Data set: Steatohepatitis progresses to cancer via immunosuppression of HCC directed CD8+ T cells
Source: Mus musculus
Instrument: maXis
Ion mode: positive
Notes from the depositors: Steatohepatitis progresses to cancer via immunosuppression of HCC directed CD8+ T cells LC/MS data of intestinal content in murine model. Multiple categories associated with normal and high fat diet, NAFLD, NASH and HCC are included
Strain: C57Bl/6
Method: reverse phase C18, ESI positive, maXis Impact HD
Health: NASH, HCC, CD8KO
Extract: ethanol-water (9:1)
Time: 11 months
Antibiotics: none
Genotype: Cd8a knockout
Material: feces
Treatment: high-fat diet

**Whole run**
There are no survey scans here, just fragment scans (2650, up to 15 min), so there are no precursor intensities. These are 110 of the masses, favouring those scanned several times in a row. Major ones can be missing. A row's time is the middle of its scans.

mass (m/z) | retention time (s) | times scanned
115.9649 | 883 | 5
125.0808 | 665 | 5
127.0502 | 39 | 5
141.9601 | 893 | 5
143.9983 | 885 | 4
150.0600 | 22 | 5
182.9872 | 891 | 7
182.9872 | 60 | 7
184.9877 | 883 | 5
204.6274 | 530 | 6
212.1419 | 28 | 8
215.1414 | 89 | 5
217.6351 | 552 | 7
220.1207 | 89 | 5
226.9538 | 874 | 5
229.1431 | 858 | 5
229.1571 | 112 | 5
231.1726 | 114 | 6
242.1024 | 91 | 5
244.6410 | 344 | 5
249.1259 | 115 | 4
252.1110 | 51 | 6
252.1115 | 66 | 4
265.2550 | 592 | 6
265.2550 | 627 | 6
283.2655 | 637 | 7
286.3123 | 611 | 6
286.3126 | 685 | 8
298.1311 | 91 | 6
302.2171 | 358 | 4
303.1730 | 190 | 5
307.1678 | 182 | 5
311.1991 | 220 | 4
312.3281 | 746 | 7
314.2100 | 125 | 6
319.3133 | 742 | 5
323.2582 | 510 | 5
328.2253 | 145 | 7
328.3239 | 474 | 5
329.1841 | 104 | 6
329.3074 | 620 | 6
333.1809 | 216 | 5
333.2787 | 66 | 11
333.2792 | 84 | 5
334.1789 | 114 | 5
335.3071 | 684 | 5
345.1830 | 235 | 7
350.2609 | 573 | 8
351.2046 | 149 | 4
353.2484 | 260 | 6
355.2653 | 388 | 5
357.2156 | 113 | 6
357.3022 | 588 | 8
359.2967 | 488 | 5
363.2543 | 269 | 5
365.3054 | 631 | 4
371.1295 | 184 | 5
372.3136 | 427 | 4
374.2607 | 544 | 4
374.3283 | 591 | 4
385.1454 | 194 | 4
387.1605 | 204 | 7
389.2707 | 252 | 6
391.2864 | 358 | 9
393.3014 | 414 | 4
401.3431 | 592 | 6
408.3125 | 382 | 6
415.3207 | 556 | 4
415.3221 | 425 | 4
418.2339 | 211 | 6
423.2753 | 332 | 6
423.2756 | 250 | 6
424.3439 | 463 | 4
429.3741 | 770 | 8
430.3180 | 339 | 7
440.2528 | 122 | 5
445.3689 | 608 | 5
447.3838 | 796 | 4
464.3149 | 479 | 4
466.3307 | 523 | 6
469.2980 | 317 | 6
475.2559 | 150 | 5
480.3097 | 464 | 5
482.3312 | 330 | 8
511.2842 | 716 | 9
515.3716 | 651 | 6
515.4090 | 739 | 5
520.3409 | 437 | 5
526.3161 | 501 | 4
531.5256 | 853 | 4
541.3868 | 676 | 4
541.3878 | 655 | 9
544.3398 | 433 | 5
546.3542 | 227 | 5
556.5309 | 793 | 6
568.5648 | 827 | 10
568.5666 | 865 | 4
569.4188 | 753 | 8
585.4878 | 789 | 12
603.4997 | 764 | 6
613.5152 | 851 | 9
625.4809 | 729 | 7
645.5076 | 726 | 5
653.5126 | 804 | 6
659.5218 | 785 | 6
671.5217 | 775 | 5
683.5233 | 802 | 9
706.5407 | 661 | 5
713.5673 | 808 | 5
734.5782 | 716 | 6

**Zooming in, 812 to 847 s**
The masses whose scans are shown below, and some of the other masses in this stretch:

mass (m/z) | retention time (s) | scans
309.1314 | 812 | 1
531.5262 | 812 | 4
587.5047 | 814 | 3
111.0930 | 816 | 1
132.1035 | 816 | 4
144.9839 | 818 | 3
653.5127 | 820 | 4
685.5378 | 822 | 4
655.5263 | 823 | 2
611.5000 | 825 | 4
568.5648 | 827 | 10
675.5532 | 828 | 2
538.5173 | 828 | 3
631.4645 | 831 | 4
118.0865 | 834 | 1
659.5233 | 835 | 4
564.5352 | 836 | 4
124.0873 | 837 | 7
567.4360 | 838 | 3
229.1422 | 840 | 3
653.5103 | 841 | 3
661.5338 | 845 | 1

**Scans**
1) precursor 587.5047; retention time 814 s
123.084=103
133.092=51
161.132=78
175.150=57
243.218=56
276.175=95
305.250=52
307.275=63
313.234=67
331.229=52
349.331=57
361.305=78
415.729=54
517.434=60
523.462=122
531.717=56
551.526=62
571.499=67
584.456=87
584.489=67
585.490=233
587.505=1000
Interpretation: Tentative composition C38H67O4+.

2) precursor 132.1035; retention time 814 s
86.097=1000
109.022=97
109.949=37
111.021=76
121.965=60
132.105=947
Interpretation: Mass differences fit CH2O2 to 86.097. By mass alone: 86.097 C5H12N+. Often a marker: 86.097 (leucine or isoleucine immonium); isomers are possible. Ranked ion formulas (unconfirmed): C6H14NO2+ 0.12. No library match.

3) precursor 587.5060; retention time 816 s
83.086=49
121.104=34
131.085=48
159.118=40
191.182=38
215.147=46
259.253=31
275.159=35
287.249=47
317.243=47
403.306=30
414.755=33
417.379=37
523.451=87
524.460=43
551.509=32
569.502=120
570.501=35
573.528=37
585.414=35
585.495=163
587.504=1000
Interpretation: Tentative composition C38H67O4+.

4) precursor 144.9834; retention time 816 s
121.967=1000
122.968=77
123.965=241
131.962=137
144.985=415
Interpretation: Tentative composition C5H2N2NaS+. A better scan would help confirm this. Some main peaks are unassigned, so the spectrum may be mixed.

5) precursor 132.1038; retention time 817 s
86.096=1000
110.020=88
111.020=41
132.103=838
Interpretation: Tentative composition C6H14NO2+. (p = 0.54).
Ranked candidates for C6H13NO2 [M+H]+: Isoleucine, CCC(C)C(N)C(=O)O: 24% | not listed: 76%
Fragment ions: 132.103 C6H14NO2+ (precursor) | 86.096 C5H12N+ (CH2O2 lost)

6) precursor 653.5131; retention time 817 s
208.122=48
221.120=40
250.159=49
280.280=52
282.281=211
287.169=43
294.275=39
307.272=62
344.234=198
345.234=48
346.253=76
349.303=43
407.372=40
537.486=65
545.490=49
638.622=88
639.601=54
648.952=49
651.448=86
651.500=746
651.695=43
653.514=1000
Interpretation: Tentative composition C40H70NaO5+. Another ion of the same compound would help confirm this.

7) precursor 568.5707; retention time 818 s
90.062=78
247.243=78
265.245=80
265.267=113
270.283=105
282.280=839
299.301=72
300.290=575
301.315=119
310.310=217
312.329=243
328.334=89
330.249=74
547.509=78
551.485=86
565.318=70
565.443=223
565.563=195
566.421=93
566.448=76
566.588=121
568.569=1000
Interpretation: Tentative composition C36H74NO3+. A better scan would help confirm this. (p = 0.80).
Fragment ions: 568.569 C36H74NO3+ (precursor) | 312.329 C20H42NO+ | 310.310 C20H40NO+ | 301.315 C19H41O2+ | 300.290 C18H38NO2+ | 282.280 C18H36NO+ | 270.283 C17H36NO+ | 247.243 C18H31+

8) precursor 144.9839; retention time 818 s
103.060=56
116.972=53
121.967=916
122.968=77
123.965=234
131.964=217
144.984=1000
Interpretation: Tentative composition C5H2N2NaS+. A better scan would help confirm this. Some main peaks are unassigned, so the spectrum may be mixed.

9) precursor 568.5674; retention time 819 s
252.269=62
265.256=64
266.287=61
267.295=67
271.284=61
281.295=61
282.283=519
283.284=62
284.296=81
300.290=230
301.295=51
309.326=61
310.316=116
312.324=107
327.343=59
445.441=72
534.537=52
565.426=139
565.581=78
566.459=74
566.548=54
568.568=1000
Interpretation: Tentative composition C36H74NO3+. (p = 0.68).
Fragment ions: 568.568 C36H74NO3+ (precursor) | 310.316 C20H40NO+ | 300.290 C18H38NO2+ | 284.296 C18H38NO+ | 282.283 C18H36NO+ | 266.287 C18H36N+ | 265.256 C18H33O+ | 252.269 C17H34N+

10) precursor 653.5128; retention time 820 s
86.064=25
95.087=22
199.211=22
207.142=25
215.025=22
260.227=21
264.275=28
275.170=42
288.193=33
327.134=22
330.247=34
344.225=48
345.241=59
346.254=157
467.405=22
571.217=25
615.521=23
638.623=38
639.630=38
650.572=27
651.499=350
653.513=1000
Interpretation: Tentative composition C40H70NaO5+. Another ion of the same compound would help confirm this.

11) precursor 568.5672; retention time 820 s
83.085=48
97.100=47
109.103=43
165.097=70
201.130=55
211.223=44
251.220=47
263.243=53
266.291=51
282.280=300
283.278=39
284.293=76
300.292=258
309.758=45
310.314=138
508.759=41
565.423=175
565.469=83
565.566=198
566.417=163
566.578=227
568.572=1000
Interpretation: Tentative composition C36H74NO3+. A better scan would help confirm this.

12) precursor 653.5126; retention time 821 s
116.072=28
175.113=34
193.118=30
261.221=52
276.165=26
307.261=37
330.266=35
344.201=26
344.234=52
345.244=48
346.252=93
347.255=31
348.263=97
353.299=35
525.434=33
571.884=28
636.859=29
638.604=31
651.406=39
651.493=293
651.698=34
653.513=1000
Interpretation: Tentative composition C40H70NaO5+. Another ion of the same compound would help confirm this.

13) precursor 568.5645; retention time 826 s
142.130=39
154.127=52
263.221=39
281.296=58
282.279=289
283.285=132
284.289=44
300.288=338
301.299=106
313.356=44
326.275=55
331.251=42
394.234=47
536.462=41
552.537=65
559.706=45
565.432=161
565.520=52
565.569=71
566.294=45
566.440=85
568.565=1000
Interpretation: Tentative composition C36H74NO3+. A better scan would help confirm this.

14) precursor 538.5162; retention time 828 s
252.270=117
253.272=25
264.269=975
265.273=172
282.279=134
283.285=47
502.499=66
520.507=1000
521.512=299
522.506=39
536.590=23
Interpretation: Cer 18:1;O2/16:0, C34H67NO3, [M+H]+ (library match). (ceramide).
Fragment ions: 520.507 C34H66NO2+ (H2O lost) | 502.499 C34H64NO+ (2 H2O lost) | 282.279 C18H36NO+ | 264.269 C18H34N+ | 252.270 C17H34N+

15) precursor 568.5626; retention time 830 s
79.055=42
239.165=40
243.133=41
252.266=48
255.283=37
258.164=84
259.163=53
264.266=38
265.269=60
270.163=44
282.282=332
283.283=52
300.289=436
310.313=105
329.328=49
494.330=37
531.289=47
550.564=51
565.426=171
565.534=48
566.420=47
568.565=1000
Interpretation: Tentative composition C36H74NO3+. A better scan would help confirm this. (p = 0.77).
Fragment ions: 568.565 C36H74NO3+ (precursor) | 550.564 C36H72NO2+ (H2O lost) | 310.313 C20H40NO+ | 300.289 C18H38NO2+ | 282.282 C18H36NO+ | 79.055 C6H7+

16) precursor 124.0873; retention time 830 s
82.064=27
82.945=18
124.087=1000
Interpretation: C6H10N3+; most likely C6H9N3 as [M+H]+. No structure assigned. A better scan would help confirm this. (p = 0.85).
Ranked candidates for C6H9N3 [M+H]+: 2-amino-4,6-dimethylpyrimidine, Cc1cc(C)nc(N)n1: 36% | 2,5-dimethylpyrimidin-4-amine, Cc1ncc(C)c(N)n1: 5% | 2,4,6-trimethyl-1,3,5-triazine, Cc1nc(C)nc(C)n1: 3% | not listed: 56%
Fragment ions: 124.087 C6H10N3+ (precursor) | 82.064 C5H8N+ (CH2N2 lost)

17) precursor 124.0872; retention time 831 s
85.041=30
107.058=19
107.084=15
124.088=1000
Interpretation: Tentative composition C6H10N3+.

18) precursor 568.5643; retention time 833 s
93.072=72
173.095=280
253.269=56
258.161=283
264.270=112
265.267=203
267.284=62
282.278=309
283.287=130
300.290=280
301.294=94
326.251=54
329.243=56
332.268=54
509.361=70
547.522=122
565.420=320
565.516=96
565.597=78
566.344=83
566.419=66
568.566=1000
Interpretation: Tentative composition C36H74NO3+. A better scan would help confirm this.

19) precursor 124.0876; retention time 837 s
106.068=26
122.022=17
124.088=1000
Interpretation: Tentative composition C6H10N3+. A better scan would help confirm this.

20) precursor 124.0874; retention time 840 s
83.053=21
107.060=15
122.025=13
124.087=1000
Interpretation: C6H10N3+; most likely C6H9N3 as [M+H]+. No structure assigned.

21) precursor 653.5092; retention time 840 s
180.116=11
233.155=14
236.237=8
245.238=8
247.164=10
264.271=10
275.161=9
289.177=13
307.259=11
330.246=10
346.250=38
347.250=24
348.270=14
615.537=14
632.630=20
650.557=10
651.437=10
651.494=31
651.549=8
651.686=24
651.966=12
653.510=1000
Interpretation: Tentative composition C40H70NaO5+. Another ion of the same compound would help confirm this.

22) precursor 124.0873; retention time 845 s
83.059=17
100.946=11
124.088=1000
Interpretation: The ion is C6H10N3+. A better scan would help confirm this. (p = 0.98).
Fragment ions: 124.088 C6H10N3+ (precursor) | 83.059 C4H7N2+ (C2H3N lost)

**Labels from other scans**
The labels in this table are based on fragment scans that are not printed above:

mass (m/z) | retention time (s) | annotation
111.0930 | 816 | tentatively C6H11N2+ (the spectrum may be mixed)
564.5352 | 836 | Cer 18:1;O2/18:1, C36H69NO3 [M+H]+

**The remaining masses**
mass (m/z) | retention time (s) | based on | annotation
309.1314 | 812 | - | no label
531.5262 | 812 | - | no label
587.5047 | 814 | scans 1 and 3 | tentatively C38H67O4+
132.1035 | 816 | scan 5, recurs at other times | tentatively C6H14NO2+ (perhaps background, or a peak's tail)
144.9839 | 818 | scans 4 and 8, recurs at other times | tentatively C5H2N2NaS+ (the spectrum may be mixed) (perhaps background, or a peak's tail)
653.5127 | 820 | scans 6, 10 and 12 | tentatively C40H70NaO5+
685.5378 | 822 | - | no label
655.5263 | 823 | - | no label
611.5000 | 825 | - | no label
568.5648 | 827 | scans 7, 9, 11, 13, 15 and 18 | tentatively C36H74NO3+
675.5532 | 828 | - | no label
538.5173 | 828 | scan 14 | putatively Cer 18:1;O2/16:0, C34H67NO3 [M+H]+
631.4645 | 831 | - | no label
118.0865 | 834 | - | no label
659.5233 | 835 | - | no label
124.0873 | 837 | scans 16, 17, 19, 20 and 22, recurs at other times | probably C6H9N3 [M+H]+ (perhaps background, or a peak's tail)
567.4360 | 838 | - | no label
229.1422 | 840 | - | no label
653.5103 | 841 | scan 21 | tentatively C40H70NaO5+
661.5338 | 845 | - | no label